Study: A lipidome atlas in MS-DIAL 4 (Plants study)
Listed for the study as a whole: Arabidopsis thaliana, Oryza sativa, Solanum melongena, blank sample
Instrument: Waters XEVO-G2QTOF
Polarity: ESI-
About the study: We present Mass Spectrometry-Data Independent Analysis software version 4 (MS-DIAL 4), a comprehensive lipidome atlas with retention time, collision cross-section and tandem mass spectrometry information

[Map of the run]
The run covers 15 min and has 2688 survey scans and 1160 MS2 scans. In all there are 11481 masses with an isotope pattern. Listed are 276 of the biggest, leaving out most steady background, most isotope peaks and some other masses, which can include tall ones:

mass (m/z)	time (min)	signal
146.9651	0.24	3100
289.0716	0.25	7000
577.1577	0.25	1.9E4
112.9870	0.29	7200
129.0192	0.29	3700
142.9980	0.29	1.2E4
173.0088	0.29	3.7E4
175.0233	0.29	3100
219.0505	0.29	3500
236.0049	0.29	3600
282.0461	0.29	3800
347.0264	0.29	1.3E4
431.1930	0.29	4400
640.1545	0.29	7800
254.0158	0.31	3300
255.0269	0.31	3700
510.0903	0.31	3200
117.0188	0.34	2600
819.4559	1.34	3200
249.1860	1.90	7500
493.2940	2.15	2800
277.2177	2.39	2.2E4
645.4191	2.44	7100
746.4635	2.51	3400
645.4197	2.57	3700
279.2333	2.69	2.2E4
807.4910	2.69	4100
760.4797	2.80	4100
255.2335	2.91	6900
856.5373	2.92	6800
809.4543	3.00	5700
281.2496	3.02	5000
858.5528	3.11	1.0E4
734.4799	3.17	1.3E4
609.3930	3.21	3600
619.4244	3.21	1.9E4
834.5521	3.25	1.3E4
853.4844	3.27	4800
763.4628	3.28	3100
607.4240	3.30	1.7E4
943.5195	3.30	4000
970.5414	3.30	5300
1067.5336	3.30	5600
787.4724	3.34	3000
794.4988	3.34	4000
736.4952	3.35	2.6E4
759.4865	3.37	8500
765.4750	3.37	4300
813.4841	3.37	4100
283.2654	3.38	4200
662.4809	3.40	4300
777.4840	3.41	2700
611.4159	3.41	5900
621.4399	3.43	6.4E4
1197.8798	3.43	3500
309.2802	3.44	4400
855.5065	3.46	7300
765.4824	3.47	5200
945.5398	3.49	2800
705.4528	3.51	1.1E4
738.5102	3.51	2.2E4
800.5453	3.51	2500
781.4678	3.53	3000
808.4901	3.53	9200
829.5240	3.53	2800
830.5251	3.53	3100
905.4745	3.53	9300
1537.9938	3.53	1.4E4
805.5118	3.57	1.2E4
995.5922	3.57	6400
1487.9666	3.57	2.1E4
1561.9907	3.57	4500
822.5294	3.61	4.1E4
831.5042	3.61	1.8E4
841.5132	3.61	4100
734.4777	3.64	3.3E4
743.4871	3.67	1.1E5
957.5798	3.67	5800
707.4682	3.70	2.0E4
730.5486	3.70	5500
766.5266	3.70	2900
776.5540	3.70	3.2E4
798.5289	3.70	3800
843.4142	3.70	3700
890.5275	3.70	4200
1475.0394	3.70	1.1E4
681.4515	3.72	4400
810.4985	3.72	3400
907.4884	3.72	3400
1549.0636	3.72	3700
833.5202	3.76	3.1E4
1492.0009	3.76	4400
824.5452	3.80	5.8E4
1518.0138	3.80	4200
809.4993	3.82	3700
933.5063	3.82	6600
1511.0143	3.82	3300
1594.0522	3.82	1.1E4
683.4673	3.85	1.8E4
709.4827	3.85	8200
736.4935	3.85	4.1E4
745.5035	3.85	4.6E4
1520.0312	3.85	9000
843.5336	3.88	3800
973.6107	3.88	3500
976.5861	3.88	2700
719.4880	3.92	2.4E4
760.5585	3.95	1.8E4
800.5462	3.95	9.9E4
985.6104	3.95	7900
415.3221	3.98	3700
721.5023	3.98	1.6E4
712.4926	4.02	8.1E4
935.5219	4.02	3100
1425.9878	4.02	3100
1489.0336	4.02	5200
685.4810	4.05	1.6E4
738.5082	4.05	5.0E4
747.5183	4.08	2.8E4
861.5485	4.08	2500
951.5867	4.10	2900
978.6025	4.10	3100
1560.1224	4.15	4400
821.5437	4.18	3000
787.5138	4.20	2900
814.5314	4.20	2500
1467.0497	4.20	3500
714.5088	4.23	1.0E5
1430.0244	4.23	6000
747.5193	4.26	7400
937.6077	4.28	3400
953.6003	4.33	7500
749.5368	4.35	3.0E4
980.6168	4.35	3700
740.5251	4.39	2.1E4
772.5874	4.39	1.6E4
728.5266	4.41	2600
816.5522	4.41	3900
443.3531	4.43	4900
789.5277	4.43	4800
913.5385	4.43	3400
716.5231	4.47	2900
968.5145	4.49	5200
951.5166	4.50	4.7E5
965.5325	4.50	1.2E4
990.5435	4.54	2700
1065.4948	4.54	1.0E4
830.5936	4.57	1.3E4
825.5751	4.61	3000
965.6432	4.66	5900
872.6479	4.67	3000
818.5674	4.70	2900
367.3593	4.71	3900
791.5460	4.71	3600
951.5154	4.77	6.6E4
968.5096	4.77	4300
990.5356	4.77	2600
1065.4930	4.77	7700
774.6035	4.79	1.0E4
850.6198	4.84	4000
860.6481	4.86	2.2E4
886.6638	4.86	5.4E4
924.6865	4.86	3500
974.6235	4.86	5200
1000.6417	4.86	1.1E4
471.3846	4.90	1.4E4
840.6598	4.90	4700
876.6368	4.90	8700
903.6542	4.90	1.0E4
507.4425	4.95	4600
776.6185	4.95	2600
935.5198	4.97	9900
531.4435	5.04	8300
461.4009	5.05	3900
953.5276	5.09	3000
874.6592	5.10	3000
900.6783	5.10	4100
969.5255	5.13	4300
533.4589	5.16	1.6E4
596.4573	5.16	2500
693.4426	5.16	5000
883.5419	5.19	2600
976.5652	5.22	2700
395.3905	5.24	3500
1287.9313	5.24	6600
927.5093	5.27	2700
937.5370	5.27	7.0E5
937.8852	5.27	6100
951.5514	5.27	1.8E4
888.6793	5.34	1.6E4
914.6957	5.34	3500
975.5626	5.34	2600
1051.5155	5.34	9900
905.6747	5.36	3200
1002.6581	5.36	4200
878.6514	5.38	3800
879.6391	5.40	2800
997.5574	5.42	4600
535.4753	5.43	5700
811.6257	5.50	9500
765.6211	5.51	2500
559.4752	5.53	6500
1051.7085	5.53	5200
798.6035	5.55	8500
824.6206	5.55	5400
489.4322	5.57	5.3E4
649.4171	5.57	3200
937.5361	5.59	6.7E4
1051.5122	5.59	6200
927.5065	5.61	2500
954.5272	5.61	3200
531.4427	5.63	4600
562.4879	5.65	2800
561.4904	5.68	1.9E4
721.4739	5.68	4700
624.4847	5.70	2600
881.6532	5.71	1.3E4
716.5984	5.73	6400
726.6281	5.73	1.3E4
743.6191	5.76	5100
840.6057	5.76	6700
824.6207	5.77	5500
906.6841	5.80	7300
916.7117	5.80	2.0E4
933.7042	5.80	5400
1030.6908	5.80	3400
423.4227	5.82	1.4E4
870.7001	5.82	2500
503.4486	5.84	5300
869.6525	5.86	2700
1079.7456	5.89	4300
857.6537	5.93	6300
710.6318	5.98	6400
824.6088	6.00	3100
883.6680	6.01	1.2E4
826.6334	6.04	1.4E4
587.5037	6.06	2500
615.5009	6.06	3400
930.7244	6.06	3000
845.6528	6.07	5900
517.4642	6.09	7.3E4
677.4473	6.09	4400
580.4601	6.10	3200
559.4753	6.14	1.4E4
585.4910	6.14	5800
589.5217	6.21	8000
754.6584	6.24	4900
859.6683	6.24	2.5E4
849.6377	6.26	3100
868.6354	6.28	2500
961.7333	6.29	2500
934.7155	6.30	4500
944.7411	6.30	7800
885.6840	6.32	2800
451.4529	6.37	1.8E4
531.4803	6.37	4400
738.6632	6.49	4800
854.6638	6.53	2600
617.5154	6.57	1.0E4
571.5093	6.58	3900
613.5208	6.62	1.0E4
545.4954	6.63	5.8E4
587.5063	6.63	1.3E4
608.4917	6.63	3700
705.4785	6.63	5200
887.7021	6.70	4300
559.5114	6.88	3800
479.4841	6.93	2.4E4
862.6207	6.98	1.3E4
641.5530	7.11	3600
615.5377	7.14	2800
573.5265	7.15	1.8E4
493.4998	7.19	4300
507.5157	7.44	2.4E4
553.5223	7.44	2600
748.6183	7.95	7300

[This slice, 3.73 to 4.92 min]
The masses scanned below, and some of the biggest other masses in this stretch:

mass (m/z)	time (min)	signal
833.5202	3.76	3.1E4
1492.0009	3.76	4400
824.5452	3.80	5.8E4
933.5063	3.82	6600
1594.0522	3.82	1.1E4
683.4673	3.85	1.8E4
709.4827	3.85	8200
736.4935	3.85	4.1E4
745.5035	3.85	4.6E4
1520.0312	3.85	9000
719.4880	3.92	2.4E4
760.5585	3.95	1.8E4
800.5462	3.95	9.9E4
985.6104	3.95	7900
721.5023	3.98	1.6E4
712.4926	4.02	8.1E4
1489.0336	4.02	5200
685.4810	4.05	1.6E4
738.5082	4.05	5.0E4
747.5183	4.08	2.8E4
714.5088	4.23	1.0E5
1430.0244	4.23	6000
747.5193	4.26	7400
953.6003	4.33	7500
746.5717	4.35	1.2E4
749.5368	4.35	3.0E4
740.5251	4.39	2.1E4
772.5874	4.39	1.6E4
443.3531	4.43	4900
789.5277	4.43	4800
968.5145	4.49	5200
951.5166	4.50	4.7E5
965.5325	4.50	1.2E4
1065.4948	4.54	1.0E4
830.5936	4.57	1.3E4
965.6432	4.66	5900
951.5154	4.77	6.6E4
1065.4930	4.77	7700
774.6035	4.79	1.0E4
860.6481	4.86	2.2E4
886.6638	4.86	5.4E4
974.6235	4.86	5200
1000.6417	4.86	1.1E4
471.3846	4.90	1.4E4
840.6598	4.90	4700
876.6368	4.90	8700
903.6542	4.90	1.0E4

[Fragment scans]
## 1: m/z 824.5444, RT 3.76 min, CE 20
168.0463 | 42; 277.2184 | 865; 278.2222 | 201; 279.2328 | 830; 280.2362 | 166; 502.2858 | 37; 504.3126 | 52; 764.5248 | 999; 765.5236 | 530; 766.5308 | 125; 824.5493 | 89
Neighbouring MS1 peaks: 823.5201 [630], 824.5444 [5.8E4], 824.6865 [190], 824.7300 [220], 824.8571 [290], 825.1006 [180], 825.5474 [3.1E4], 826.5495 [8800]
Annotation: phosphatidylcholine; PC 18:2_18:3; C44H78NO8P; [M+HCOO]-.
Assigned peaks: 168.0463 C11H6NO-; 277.2184 C18H29O2-; 279.2328 C18H31O2-; 504.3126 C25H47NO7P-; 764.5248 C43H75NO8P- (loss of C2H4O2); 824.5493 precursor

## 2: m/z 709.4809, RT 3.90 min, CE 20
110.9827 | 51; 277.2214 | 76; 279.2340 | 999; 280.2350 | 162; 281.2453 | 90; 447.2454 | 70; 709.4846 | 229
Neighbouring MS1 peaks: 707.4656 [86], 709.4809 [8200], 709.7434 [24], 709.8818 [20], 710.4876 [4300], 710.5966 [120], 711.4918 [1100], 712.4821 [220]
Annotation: Ion C40H70O8P-, likely [M-H]- of C40H71O8P; structure open. This scan alone may not settle the call. Estimated probability 0.89.
Possible structures for C40H71O8P [M-H]- (probability): CCCCCC=CCC=CCCCCCCCC(=O)OCC(COP(=O)(O)OC)OC(=O)CCCCCCCC=CCC=CCCCCC, p=18%; CCCCC=CCC=CCCCCCCCC(=O)OCC(COP(=O)(O)OCC)OC(=O)CCCCCCCC=CCC=CCCCCC, p=16%; CCC=CCC=CCC=CCCCCCCCC(=O)OC(COC(=O)CCCCCCCC=CCCCCCCCC)COP(=O)(O)OC, p=9%; CCCC=CCC=CCCCCCCCC(=O)OCC(COP(=O)(O)OCCC)OC(=O)CCCCCCCC=CCC=CCCCCC, p=3%; other, p=54%
Assigned peaks: 279.2340 C18H31O2-; 709.4846 precursor

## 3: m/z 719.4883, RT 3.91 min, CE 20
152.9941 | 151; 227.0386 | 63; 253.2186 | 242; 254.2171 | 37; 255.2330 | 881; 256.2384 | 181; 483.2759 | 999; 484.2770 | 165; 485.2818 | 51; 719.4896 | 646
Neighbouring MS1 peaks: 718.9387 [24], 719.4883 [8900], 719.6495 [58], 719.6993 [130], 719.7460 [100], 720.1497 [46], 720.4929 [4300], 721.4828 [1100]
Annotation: Ion C38H72O10P-, likely [M-H]- of C38H73O10P; structure open. Estimated probability 0.99.
Assigned peaks: 253.2186 C16H29O2-; 255.2330 C16H31O2-; 483.2759 C22H44O9P-; 719.4896 precursor

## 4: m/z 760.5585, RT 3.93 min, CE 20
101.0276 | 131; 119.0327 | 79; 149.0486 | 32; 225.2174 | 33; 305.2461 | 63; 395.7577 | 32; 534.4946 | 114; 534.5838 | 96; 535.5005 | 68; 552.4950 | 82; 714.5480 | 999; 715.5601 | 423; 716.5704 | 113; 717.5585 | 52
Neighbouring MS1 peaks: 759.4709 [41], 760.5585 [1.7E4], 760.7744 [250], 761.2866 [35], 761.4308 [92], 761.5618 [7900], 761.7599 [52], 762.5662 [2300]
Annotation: The ion is C41H78NO11-. This scan alone may not settle the call.

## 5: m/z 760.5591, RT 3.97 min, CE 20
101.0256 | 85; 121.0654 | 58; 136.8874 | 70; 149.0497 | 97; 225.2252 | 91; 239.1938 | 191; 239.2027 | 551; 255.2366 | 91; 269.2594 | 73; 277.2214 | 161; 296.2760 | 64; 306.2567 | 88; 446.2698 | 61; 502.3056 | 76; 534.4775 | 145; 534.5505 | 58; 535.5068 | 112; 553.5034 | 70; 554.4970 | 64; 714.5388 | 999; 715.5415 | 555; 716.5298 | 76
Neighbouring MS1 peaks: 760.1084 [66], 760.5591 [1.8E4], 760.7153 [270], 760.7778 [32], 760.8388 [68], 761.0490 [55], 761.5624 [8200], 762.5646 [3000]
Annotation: The ion is C41H78NO11-. Estimated probability 0.90.
Assigned peaks: 121.0654 C8H9O-; 239.2027 C15H27O2-; 502.3056 C25H44NO9-; 534.4775 C30H64NO6-; 535.5068 C35H67O3-; 715.5415 C40H75O10- (loss of CH3NO); 716.5298 C39H74NO10- (loss of C2H4O)

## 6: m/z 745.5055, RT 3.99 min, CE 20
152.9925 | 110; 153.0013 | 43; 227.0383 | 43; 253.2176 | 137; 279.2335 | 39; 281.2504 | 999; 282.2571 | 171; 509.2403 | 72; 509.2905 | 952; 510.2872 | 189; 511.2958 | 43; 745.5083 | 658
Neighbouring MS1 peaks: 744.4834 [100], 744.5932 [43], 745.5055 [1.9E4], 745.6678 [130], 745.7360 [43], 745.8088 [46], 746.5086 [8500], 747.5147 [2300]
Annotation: Ion formula probably C40H74O10P-.
Assigned peaks: 253.2176 C16H29O2-; 281.2504 C18H33O2-; 509.2905 C24H46O9P-; 745.5083 precursor

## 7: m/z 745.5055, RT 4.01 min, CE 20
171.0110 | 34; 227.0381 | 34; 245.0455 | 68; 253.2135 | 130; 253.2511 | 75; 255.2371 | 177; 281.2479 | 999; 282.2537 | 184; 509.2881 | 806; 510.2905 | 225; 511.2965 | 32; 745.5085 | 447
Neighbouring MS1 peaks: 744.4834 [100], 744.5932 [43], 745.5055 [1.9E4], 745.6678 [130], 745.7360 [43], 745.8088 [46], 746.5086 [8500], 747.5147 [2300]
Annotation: Ion C40H74O10P-, likely [M-H]- of C40H75O10P; structure open. This scan alone may not settle the call. Estimated probability 0.92.
Assigned peaks: 245.0455 C13H9O5-; 281.2479 C18H33O2-; 509.2881 C24H46O9P-; 745.5085 precursor

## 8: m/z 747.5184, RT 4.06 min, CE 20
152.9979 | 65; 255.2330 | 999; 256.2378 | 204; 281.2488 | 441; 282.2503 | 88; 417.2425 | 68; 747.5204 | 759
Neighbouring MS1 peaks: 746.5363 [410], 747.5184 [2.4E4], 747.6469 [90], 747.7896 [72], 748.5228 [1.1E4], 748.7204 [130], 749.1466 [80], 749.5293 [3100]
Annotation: Ion formula probably C40H76O10P-.
Assigned peaks: 255.2330 C16H31O2-; 281.2488 C18H33O2-; 417.2425 C21H38O6P-; 747.5204 precursor

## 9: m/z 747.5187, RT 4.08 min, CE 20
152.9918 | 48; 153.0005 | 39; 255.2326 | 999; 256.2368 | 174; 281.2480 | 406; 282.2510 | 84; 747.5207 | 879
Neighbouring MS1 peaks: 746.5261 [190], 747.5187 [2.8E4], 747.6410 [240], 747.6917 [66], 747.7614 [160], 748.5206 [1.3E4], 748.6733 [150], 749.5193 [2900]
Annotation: Ion formula probably C40H76O10P-.
Assigned peaks: 255.2326 C16H31O2-; 281.2480 C18H33O2-; 747.5207 precursor

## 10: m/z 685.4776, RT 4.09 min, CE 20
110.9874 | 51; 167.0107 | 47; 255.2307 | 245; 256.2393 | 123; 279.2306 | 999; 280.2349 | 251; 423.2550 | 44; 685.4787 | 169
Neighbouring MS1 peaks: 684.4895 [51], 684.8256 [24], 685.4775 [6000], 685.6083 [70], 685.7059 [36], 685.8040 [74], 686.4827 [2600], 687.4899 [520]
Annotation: The ion is C38H70O8P-. This scan alone may not settle the call.

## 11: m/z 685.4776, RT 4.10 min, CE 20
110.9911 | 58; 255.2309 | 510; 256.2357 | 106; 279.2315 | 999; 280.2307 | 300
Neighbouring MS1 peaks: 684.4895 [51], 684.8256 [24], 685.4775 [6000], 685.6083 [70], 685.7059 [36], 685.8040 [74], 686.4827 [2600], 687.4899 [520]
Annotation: Ion C38H70O8P-, likely [M-H]- of C38H71O8P; structure open. Estimated probability 0.91. Likely class: Glycerophospholipids. This scan alone may not settle the call.
Assigned peaks: 279.2315 C18H31O2-

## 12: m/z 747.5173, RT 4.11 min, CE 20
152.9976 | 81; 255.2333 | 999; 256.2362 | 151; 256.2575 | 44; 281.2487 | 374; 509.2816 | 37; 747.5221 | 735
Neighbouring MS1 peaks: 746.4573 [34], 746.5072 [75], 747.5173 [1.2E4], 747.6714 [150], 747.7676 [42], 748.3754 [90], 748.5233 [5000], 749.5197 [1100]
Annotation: Ion C40H76O10P-, likely [M-H]- of C40H77O10P; structure open. This scan alone may not settle the call. Estimated probability 0.93.
Assigned peaks: 255.2333 C16H31O2-; 281.2487 C18H33O2-; 747.5221 precursor

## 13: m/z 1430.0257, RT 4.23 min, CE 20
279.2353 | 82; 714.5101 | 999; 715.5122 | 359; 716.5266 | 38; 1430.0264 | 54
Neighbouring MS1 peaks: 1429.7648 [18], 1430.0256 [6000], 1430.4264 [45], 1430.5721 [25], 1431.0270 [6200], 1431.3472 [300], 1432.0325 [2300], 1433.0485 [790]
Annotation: Ion formula probably C78H147N2O16P2-. Another ion of the same compound would help confirm this. Some main peaks are unassigned, so the spectrum may be mixed.

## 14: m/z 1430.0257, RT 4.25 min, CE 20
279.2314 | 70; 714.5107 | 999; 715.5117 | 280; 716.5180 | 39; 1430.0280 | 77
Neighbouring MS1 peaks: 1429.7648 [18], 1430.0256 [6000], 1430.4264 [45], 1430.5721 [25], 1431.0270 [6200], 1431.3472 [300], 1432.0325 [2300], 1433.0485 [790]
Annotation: The ion is C78H147N2O16P2-. Another ion of the same compound would help confirm this. Some main peaks are unassigned, so the spectrum may be mixed.

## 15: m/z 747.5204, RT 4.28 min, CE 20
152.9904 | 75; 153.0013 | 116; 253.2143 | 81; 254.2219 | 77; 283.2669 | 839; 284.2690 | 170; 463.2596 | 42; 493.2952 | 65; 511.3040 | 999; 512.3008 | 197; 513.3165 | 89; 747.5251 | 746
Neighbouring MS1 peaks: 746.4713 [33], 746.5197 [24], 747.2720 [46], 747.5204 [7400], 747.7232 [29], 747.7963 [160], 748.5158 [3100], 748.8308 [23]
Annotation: [M-H]- of PG 34:1, C40H77O10P; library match, given at the level the spectrum supports. Only the total of carbons and double bonds is known.
Assigned peaks: 511.3040 C24H48O9P-; 747.5251 precursor

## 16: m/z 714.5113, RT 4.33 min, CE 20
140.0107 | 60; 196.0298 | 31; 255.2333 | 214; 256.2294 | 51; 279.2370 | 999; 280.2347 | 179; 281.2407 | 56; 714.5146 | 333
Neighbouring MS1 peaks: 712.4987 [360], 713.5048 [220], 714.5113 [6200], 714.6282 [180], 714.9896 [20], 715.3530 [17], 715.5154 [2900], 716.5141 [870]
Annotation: Lipid PE 34:2 (C39H74NO8P, [M-H]-), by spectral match.
Assigned peaks: 255.2333 C16H31O2-; 714.5146 precursor

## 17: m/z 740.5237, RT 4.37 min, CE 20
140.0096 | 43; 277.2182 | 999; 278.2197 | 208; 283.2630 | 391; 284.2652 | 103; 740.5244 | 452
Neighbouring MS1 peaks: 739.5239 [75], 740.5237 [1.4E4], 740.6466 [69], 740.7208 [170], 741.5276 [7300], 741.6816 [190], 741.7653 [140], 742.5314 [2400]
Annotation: Tentatively the lipid PE 36:3 (C41H76NO8P, [M-H]-). Estimated probability 0.50.
Assigned peaks: 277.2182 C18H29O2-; 283.2630 C18H35O2-; 740.5244 precursor

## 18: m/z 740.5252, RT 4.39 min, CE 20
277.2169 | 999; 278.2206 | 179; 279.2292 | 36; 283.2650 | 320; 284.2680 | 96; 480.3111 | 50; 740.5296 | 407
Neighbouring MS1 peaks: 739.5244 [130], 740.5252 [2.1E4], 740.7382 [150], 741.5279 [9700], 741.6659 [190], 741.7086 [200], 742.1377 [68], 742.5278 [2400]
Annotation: Tentatively the lipid PE 36:3 (C41H76NO8P, [M-H]-). Estimated probability 0.50.
Assigned peaks: 277.2169 C18H29O2-; 283.2650 C18H35O2-; 480.3111 C23H47NO7P-; 740.5296 precursor

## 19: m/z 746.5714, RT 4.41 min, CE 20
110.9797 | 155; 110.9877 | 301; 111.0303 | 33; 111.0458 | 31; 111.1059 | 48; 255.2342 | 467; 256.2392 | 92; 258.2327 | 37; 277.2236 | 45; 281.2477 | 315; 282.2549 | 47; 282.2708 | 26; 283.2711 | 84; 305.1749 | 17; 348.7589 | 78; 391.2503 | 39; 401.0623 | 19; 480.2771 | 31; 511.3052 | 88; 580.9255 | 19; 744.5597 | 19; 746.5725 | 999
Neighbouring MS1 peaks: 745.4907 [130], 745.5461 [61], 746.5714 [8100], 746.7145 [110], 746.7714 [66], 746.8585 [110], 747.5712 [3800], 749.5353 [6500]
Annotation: Ion formula probably C41H81NO8P-. Estimated probability 0.75.
Assigned peaks: 111.0303 C2H7O5-; 111.0458 C6H7O2-; 255.2342 C16H31O2-; 281.2477 C18H33O2-; 391.2503 C23H35O5-; 746.5725 precursor

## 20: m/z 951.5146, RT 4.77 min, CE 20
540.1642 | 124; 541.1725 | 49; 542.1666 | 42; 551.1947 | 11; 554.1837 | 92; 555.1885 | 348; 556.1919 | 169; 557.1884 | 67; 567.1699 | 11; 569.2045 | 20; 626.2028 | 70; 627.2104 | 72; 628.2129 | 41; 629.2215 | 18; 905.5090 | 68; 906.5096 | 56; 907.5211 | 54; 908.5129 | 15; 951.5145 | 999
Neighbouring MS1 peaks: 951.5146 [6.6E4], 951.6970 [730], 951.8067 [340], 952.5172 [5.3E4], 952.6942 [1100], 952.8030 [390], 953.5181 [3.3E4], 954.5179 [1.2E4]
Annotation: Neutral losses: CO2 to 907.5211, CH2O2 to 905.5090. Formula: undetermined. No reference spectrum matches.

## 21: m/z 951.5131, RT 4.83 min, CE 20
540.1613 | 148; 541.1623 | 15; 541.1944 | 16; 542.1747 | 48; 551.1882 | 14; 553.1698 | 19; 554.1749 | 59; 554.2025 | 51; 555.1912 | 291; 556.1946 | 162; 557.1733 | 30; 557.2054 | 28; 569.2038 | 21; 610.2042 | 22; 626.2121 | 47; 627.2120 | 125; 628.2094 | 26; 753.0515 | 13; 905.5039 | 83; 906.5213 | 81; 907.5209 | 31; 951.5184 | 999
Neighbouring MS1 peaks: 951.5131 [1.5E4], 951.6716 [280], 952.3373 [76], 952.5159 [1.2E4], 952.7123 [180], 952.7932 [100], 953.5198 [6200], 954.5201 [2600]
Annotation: Neutral losses: CO2 to 907.5209, CH2O2 to 905.5039. Formula: undetermined. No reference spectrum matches.

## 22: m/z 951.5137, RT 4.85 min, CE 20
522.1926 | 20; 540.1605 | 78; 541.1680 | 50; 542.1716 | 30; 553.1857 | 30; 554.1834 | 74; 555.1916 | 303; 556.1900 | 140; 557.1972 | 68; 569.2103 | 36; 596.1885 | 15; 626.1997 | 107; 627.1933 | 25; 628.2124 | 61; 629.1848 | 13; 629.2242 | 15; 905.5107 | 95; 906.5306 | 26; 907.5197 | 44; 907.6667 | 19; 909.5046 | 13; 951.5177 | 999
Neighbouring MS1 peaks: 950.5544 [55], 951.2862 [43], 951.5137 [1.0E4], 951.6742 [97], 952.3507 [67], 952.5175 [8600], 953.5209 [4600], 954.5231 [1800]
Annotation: Neutral losses: CO2 to 907.5197, CH2O2 to 905.5107. Formula: undetermined. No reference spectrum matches.

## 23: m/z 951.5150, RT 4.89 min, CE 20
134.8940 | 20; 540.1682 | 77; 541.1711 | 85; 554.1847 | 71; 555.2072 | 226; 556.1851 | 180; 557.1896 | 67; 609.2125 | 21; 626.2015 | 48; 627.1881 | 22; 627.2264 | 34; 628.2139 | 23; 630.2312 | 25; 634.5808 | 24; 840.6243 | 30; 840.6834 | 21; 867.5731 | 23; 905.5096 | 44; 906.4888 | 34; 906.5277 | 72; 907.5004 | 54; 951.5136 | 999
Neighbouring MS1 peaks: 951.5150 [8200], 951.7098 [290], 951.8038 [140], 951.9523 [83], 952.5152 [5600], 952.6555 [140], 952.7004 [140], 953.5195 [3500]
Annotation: Neutral losses: CH3NO to 906.4888, CH2O2 to 905.5096. Formula: undetermined. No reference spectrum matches.

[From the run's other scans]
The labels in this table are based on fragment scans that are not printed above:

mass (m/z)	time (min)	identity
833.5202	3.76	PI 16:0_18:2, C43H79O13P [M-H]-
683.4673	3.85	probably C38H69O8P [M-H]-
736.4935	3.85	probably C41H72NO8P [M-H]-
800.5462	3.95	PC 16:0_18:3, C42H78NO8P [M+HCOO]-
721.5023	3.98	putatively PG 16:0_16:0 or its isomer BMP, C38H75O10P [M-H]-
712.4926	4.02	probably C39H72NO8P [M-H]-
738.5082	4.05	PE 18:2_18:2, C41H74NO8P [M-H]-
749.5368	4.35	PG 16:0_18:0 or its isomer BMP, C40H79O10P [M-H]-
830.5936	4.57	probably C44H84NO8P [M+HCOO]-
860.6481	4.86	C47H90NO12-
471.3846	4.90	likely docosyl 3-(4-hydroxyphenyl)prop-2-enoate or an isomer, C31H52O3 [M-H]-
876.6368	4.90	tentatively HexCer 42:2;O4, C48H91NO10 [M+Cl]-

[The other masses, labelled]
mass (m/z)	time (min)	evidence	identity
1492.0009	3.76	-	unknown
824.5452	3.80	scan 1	PC 18:2_18:3, C44H78NO8P [M+HCOO]-
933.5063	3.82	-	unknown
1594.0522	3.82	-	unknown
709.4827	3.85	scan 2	probably C40H71O8P [M-H]-
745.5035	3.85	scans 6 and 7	probably C40H75O10P [M-H]-
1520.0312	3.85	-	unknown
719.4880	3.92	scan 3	probably C38H73O10P [M-H]-
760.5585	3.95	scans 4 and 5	probably C41H78NO11-
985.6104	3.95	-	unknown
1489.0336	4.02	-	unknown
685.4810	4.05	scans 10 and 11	probably C38H71O8P [M-H]-
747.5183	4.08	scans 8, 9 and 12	probably C40H77O10P [M-H]-
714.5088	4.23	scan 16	putatively PE 34:2, C39H74NO8P [M-H]-
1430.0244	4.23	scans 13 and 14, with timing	probably [2M-H]- of the molecule that gives 714.5088 (putatively PE 34:2)
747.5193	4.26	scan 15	putatively PG 34:1 or its isomer BMP, C40H77O10P [M-H]-
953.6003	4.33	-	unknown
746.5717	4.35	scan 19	tentatively C41H81NO8P-
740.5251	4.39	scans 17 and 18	tentatively PE 36:3, C41H76NO8P [M-H]-
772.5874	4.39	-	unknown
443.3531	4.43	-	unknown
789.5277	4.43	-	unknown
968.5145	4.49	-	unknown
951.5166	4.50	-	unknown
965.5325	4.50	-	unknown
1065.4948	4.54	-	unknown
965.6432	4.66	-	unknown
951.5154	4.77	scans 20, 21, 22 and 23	unknown
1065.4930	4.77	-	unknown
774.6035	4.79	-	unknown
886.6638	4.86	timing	probably [M+HCOO]- of the molecule that gives 876.6368 (tentatively HexCer 42:2;O4)
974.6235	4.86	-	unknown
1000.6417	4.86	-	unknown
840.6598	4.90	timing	probably [M-H]- of the molecule that gives 876.6368 (tentatively HexCer 42:2;O4)
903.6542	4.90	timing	probably [M+NO3]- of the molecule that gives 876.6368 (tentatively HexCer 42:2;O4)

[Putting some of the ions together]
- At 4.23 min, 2 masses probably come from one molecule, putatively PE 34:2 (C39H74NO8P): 714.5088 [M-H]- and 1430.0244 [2M-H]-.
- At 4.90 min, 4 masses probably come from one molecule, tentatively HexCer 42:2;O4 (C48H91NO10): 876.6368 [M+Cl]-, 840.6598 [M-H]-, 886.6638 [M+HCOO]- and 903.6542 [M+NO3]-.